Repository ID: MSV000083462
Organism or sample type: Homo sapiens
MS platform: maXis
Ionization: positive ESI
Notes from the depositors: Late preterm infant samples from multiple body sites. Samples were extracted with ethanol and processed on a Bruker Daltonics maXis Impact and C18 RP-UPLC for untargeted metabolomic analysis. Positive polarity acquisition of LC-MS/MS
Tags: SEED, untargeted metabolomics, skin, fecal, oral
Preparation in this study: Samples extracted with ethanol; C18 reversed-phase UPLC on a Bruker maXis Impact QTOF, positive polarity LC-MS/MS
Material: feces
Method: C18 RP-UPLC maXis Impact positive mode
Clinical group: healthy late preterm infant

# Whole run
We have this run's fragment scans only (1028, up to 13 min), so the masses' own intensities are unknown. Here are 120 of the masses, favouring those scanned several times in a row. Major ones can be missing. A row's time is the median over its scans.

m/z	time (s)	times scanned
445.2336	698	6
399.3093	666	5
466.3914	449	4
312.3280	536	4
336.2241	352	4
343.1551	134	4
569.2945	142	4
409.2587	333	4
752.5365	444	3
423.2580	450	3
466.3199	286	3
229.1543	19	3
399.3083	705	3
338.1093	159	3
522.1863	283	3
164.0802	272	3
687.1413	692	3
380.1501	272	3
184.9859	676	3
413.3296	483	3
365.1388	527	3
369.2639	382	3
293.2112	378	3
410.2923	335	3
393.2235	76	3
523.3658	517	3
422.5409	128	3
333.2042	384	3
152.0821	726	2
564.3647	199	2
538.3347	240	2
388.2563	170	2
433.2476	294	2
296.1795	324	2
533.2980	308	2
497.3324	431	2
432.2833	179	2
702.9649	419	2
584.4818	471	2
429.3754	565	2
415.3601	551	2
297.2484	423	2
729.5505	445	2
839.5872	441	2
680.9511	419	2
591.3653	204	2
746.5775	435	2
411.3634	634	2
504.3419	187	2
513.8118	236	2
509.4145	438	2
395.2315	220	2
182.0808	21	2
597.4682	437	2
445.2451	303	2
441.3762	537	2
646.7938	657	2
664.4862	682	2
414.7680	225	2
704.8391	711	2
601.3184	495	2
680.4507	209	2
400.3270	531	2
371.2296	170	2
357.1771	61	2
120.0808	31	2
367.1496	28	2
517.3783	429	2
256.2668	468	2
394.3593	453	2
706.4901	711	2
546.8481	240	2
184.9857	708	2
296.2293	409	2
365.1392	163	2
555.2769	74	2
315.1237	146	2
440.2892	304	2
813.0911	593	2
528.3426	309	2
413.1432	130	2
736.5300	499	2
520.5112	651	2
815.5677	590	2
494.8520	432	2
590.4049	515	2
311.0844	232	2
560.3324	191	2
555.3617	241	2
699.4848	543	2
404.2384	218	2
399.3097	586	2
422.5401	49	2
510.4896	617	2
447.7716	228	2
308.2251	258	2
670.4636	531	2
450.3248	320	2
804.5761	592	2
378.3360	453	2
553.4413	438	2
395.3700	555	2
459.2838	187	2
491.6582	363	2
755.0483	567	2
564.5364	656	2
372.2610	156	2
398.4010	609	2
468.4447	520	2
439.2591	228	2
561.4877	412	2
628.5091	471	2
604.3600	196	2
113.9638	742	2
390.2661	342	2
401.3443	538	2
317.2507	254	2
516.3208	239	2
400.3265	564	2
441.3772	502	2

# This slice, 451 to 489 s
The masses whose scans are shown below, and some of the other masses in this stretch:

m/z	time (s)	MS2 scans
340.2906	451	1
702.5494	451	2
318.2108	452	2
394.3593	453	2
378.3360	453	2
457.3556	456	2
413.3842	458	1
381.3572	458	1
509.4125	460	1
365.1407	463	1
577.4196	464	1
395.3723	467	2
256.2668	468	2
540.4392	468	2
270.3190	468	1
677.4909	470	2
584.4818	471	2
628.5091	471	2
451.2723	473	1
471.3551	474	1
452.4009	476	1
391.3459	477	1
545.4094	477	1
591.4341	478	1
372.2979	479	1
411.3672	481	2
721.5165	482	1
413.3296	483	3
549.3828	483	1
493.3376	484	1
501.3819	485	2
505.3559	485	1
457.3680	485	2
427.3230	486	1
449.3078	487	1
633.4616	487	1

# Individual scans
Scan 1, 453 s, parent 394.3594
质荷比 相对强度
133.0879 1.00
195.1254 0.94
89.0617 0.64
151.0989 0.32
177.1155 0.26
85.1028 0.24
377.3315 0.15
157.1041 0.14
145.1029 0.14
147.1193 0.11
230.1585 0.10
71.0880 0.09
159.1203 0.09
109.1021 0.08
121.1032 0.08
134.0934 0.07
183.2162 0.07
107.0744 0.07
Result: Likely formula C21H44O5 ([M+NH4]+, ion C21H48NO5+). Estimated probability 0.89. Class: Organooxygen compounds. A better scan would help confirm this.
Fragment ions:
85.1028 = C6H13+
109.1021 = C8H13+
121.1032 = C9H13+
145.1029 = C11H13+
147.1193 = C11H15+
151.0989 = C6H15O4+
195.1254 = C8H19O5+ (C13H29N lost)
377.3315 = C21H45O5+ (NH3 lost)
Possible structures for C21H44O5 [M+NH4]+ (probability):
2-[2-[2-(2-tridecoxyethoxy)ethoxy]ethoxy]ethanol, CCCCCCCCCCCCCOCCOCCOCCOCCO (12%)
2-[2-[2-(2-tridecan-7-yloxyethoxy)ethoxy]ethoxy]ethanol, CCCCCCC(CCCCCC)OCCOCCOCCOCCO (6%)
CCCCCCCCCCCC(C)OCCOCCOCCOCCO (in silico) (4%)
something else (78%)

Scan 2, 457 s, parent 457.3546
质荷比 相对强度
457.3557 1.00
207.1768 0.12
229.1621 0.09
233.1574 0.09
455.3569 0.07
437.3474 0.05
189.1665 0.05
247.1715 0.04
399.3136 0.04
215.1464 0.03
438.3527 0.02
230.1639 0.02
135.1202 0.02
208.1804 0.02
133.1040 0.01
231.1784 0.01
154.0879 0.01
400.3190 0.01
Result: Tentative composition C24H50NaO6+. This ion alone may not settle the call.

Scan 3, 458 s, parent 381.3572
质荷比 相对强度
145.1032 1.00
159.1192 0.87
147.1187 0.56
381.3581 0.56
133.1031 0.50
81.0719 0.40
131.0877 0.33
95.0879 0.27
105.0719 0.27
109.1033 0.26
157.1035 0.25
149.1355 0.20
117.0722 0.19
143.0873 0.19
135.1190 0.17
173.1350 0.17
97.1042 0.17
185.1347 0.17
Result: Likely formula C28H48O2 ([M+H-2H2O]+, ion C28H45+). Estimated probability 0.72.
Fragment ions:
81.0719 = C6H9+
105.0719 = C8H9+
109.1033 = C8H13+
117.0722 = C9H9+
131.0877 = C10H11+
133.1031 = C10H13+
135.1190 = C10H15+
143.0873 = C11H11+
145.1032 = C11H13+
147.1187 = C11H15+
157.1035 = C12H13+
159.1192 = C12H15+
173.1350 = C13H17+
185.1347 = C14H17+ (C14H28 lost)

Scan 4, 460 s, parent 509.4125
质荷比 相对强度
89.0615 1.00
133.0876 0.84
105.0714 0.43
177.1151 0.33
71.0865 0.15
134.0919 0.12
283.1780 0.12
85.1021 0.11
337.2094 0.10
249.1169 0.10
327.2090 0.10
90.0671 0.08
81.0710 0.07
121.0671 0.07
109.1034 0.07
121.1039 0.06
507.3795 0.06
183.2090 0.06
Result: Likely formula C27H56O8 ([M+H]+, ion C27H57O8+). A better scan would help confirm this. Estimated probability 0.79.
Fragment ions:
71.0865 = C5H11+
81.0710 = C6H9+
85.1021 = C6H13+
105.0714 = C8H9+
109.1034 = C8H13+
121.0671 = C8H9O+
283.1780 = C12H27O7+
Possible structures for C27H56O8 [M+H]+ (probability):
CCCCCCCCCCCCCOCCOCCOCCOCCOCCOCCOCCO (9%)
CC(C)CCCCCCCCCCOCCOCCOCCOCCOCCOCCOCCO (7%)
something else (84%)

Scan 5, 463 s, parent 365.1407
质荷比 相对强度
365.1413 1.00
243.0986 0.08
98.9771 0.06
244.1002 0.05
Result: Tentative composition C20H22NaO5+. A better scan would help confirm this.

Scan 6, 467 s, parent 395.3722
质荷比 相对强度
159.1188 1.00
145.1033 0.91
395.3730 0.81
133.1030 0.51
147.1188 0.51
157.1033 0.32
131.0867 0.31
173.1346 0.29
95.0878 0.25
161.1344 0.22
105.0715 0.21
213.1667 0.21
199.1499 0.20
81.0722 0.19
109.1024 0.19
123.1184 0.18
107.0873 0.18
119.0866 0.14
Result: Tentative composition C29H47+. Estimated probability 0.88. Class: Steroids and steroid derivatives.
Fragment ions:
95.0878 = C7H11+
105.0715 = C8H9+
107.0873 = C8H11+
109.1024 = C8H13+
119.0866 = C9H11+
123.1184 = C9H15+
131.0867 = C10H11+
133.1030 = C10H13+
145.1033 = C11H13+
147.1188 = C11H15+
157.1033 = C12H13+
159.1188 = C12H15+
161.1344 = C12H17+
173.1346 = C13H17+
199.1499 = C15H19+ (C14H28 lost)
213.1667 = C16H21+ (C13H26 lost)
395.3730 = precursor
Possible structures (probability):
Ikshusterol, CCC(CCC(C)C1CCC2C3C(O)C=C4CC(O)CCC4(C)C3CCC12C)C(C)C as [M+H-2H2O]+ (19%)
Stigmast-4-ene-3,6-diol, CCC(CCC(C)C1CCC2C3CC(O)C4=CC(O)CCC4(C)C3CCC12C)C(C)C as [M+H-2H2O]+ (4%)
CCC(CCC(C)C1CCC2C3C=CC4=CC=CCC4(C)C3CCC12C)C(C)C as [M+H]+ (4%)
something else (73%)

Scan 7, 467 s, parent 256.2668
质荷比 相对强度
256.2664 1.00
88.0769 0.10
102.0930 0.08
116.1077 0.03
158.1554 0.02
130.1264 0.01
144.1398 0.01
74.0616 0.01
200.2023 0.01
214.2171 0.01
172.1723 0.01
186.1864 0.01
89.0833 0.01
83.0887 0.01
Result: Likely formula C16H33NO ([M+H]+, ion C16H34NO+). A better scan would help confirm this. Estimated probability 0.80.
Fragment ions:
74.0616 = C3H8NO+ (C13H26 lost)
88.0769 = C4H10NO+ (C12H24 lost)
102.0930 = C5H12NO+ (C11H22 lost)
116.1077 = C6H14NO+ (C10H20 lost)
144.1398 = C8H18NO+ (C8H16 lost)
158.1554 = C9H20NO+ (C7H14 lost)
172.1723 = C10H22NO+ (C6H12 lost)
186.1864 = C11H24NO+ (C5H10 lost)
200.2023 = C12H26NO+ (C4H8 lost)
214.2171 = C13H28NO+ (C3H6 lost)
256.2664 = precursor
Possible structures for C16H33NO [M+H]+ (probability):
N-octyloctanamide, CCCCCCCCNC(=O)CCCCCCC (35%)
Palmitamide, CCCCCCCCCCCCCCCC(N)=O (5%)
N-dodecylbutanamide, CCCCCCCCCCCCNC(=O)CCC (5%)
N-tetradecylacetamide, CCCCCCCCCCCCCCNC(C)=O (4%)
something else (51%)

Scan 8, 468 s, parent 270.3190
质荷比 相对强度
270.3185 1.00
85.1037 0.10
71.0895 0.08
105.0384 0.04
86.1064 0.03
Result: Tentative composition C18H40N+. A better scan would help confirm this.

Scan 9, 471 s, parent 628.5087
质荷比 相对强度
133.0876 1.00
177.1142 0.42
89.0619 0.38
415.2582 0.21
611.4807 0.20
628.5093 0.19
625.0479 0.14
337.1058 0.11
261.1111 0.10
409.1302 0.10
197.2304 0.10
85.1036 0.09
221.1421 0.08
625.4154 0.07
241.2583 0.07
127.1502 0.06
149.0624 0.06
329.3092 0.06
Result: Tentative composition C32H70NO10+. A better scan would help confirm this. Estimated probability 0.56.
Fragment ions:
89.0619 = C4H9O2+
127.1502 = C9H19+
133.0876 = C6H13O3+
177.1142 = C8H17O4+
415.2582 = C18H39O10+
611.4807 = C32H67O10+ (NH3 lost)
628.5093 = precursor
Possible structures for C32H66O10 [M+NH4]+ (probability):
CCCCCCCCCCCCCCOCCOCCOCCOCCOCCOCCOCCOCCOCCO (26%)
CCCCCCCCOCCOCCOCCOCCOCCOCCOCCOCCOCCOCCCCCC (3%)
CCCCCCCOCCOCCOCCOCCOCCOCCOCCOCCOCCOCCCCCCC (3%)
something else (68%)

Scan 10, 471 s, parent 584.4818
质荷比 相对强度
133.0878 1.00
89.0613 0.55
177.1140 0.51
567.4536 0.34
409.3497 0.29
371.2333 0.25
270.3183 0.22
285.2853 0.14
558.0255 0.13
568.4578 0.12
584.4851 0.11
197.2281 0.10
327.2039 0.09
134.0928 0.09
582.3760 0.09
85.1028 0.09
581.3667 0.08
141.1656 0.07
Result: Tentative composition C30H66NO9+. A better scan would help confirm this. Estimated probability 0.67.
Fragment ions:
85.1028 = C6H13+
89.0613 = C4H9O2+
133.0878 = C6H13O3+
141.1656 = C10H21+
177.1140 = C8H17O4+
197.2281 = C14H29+
270.3183 = C18H40N+
327.2039 = C14H31O8+
371.2333 = C16H35O9+
567.4536 = C30H63O9+ (NH3 lost)

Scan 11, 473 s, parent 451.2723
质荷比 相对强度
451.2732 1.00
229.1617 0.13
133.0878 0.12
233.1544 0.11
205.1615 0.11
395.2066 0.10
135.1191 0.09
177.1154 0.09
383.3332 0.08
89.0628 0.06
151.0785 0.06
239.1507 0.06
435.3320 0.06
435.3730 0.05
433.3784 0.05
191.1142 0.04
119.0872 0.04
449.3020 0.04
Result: Likely formula C23H40O7 ([M+Na]+, ion C23H40NaO7+). This ion alone may not settle the call. Estimated probability 0.77.
Fragment ions:
119.0872 = C9H11+
133.0878 = C6H13O3+
135.1191 = C10H15+
205.1615 = C14H21O+
229.1617 = C16H21O+
239.1507 = C10H23O6+
395.2066 = C19H32NaO7+ (C4H8 lost)
451.2732 = precursor

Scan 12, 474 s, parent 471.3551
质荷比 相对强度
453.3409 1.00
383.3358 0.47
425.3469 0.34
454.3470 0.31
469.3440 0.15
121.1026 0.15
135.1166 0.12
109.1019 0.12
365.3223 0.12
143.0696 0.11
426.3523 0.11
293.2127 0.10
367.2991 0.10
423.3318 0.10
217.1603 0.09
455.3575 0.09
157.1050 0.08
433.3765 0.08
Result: Tentative composition C29H47N2O3+. A better scan would help confirm this.

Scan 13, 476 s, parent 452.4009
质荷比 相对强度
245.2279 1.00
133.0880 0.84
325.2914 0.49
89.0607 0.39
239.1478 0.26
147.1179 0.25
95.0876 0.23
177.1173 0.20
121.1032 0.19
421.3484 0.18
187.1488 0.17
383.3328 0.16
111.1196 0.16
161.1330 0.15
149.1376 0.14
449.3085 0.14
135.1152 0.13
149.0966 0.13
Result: Tentatively CCCCCCCCCCCCCCOCCOCCOCCOCCOCCO or a related isomer (C24H50O6, [M+NH4]+). Estimated probability 0.61. Class: Organooxygen compounds. A better scan would help confirm this.
Fragment ions:
95.0876 = C7H11+
121.1032 = C9H13+
147.1179 = C11H15+
149.0966 = C10H13O+
161.1330 = C12H17+
187.1488 = C14H19+
239.1478 = C10H23O6+
245.2279 = C18H29+

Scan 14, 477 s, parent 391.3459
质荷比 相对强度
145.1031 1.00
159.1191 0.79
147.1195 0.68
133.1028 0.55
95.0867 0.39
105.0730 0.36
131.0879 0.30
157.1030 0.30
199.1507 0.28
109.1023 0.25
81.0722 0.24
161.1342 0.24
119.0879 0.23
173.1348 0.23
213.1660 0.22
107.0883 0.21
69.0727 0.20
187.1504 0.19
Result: Fragments with one fitting formula: 109.1023 C8H13+, 95.0867 C7H11+.

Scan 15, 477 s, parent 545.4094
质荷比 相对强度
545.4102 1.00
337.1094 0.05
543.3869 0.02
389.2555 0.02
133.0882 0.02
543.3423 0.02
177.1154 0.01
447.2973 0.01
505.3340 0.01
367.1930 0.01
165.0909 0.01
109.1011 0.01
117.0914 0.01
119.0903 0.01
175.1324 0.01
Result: Tentative composition C28H58NaO8+. This ion alone may not settle the call.

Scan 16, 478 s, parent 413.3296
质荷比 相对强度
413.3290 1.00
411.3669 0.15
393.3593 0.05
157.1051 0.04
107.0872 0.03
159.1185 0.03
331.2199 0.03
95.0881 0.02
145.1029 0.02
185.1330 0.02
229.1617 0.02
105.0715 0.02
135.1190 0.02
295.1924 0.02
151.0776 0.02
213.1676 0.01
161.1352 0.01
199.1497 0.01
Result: Fragments with one fitting formula: 135.1190 C10H15+, 107.0872 C8H11+.

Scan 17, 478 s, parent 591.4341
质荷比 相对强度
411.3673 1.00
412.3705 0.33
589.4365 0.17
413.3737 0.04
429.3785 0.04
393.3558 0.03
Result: Likely formula C35H58O7 ([M+H]+, ion C35H59O7+). A better scan would help confirm this. Estimated probability 0.82.
Fragment ions:
411.3673 = C29H47O+ (C6H12O6 lost)
Possible structures for C35H58O7 [M+H]+ (probability):
CCC(CCC(C)C1CCC2C3C(=O)C=C4CC(OC5OC(CO)C(O)C(O)C5O)CCC4(C)C3CCC12C)C(C)C (38%)
something else (62%)

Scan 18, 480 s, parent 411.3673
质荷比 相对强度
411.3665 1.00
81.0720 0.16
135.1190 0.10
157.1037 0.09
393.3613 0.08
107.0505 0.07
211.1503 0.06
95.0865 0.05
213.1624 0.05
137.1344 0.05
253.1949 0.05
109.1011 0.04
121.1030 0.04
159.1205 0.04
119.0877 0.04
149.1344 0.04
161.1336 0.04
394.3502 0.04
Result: Tentative composition C29H47O+. A better scan would help confirm this. Estimated probability 0.73.
Fragment ions:
81.0720 = C6H9+
95.0865 = C7H11+
107.0505 = C7H7O+
109.1011 = C8H13+
119.0877 = C9H11+
121.1030 = C9H13+
135.1190 = C10H15+
137.1344 = C10H17+
149.1344 = C11H17+
157.1037 = C12H13+
161.1336 = C12H17+
211.1503 = C16H19+
213.1624 = C16H21+ (C13H26O lost)
253.1949 = C19H25+ (C10H22O lost)
411.3665 = precursor
Possible structures for C29H46O [M+H]+ (probability):
CCC(C=CC(C)C1CCC2C3CC(=O)C4CC=CCC4(C)C3CCC12C)C(C)C (6%)
CCC(C=CC(C)C1CCC2C3CC(=O)C45CC4CCC5(C)C3CCC12C)C(C)C (6%)
7-dehydroporiferasterol, CCC(C=CC(C)C1CCC2C3=CC=C4CC(O)CCC4(C)C3CCC21C)C(C)C (6%)
Stigmasta-4,6-dien-3-one, CCC(CCC(C)C1CCC2C3C=CC4=CC(=O)CCC4(C)C3CCC12C)C(C)C (3%)
something else (79%)

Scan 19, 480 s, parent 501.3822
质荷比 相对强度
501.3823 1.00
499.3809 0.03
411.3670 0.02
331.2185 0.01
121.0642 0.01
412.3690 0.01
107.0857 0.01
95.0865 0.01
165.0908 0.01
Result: Tentative composition C26H54NaO7+. This ion alone may not settle the call.

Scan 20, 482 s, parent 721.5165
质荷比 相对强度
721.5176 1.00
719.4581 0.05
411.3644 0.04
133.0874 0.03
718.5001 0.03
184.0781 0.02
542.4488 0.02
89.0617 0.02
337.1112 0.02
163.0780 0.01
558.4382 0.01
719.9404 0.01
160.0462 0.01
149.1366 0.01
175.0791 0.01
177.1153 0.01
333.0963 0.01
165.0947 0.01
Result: Tentative composition C36H74NaO12+. This ion alone may not settle the call.

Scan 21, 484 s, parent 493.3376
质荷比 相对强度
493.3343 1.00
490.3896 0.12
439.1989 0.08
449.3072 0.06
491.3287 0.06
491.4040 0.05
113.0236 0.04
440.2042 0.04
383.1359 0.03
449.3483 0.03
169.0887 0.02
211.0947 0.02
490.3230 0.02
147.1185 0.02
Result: Tentative composition C30H46NaO4+. This ion alone may not settle the call.

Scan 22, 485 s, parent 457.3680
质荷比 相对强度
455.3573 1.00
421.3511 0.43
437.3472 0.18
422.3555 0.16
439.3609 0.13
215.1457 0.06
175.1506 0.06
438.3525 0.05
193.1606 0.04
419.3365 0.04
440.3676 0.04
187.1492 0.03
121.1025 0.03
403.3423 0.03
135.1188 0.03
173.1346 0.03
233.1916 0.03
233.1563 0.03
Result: Ranked ion formulas (unconfirmed): C30H49O3+, score 0.85. Assuming C30H49O3+: peaks explained: 439.3609 C30H47O2+, 421.3511 C30H45O+, 215.1457 C15H19O+, 193.1606 C13H21O+, 175.1506 C13H19+.

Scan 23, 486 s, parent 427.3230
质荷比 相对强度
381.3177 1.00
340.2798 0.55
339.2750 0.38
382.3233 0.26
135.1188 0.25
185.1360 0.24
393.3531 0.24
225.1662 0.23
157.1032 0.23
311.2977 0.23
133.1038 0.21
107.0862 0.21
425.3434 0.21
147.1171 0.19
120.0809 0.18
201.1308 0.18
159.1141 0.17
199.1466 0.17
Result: Neutral losses: CH2O2 to 381.3177. Fragments with one fitting formula: 135.1188 C10H15+.

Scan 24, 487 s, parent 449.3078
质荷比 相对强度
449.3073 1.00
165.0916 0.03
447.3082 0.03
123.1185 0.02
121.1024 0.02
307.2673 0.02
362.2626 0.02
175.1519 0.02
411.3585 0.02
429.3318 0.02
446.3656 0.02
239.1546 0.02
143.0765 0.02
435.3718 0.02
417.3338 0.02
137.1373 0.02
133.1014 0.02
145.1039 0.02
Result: Composition C28H42NaO3+; not identified further. This ion alone may not settle the call.

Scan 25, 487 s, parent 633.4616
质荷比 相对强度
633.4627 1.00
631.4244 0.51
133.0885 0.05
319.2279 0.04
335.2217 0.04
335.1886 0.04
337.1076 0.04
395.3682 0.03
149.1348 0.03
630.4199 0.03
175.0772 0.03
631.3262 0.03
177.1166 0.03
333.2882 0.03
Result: Tentative composition C32H66NaO10+. This ion alone may not settle the call.

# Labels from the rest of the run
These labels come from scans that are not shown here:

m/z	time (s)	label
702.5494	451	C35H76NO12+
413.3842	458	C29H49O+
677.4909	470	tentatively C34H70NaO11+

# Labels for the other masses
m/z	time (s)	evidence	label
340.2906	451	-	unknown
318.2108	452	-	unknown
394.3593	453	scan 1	probably C21H44O5 [M+NH4]+
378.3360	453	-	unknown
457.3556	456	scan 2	tentatively C24H50NaO6+
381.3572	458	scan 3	probably C28H48O2 [M+H-2H2O]+
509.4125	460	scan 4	probably C27H56O8 [M+H]+, in a PEG-type series, so probably a contaminant
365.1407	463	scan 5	tentatively C20H22NaO5+
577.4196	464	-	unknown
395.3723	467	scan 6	tentatively C29H47+
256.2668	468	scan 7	probably C16H33NO [M+H]+
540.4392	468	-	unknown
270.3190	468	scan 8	tentatively C18H40N+
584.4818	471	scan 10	tentatively C30H66NO9+
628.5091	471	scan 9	tentatively C32H70NO10+
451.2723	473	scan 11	probably C23H40O7 [M+Na]+
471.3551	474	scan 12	tentatively C29H47N2O3+
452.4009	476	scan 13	tentatively CCCCCCCCCCCCCCOCCOCCOCCOCCOCCO or an isomer, C24H50O6 [M+NH4]+, usually a lab contaminant
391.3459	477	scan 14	unknown
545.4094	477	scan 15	tentatively C28H58NaO8+
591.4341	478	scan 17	probably C35H58O7 [M+H]+
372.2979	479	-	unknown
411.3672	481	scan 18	tentatively C29H47O+
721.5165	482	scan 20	tentatively C36H74NaO12+
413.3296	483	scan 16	unknown
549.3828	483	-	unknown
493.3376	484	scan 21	tentatively C30H46NaO4+
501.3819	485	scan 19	tentatively C26H54NaO7+
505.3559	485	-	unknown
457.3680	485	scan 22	unknown
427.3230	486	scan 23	unknown
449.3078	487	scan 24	probably C28H42NaO3+
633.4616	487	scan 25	tentatively C32H66NaO10+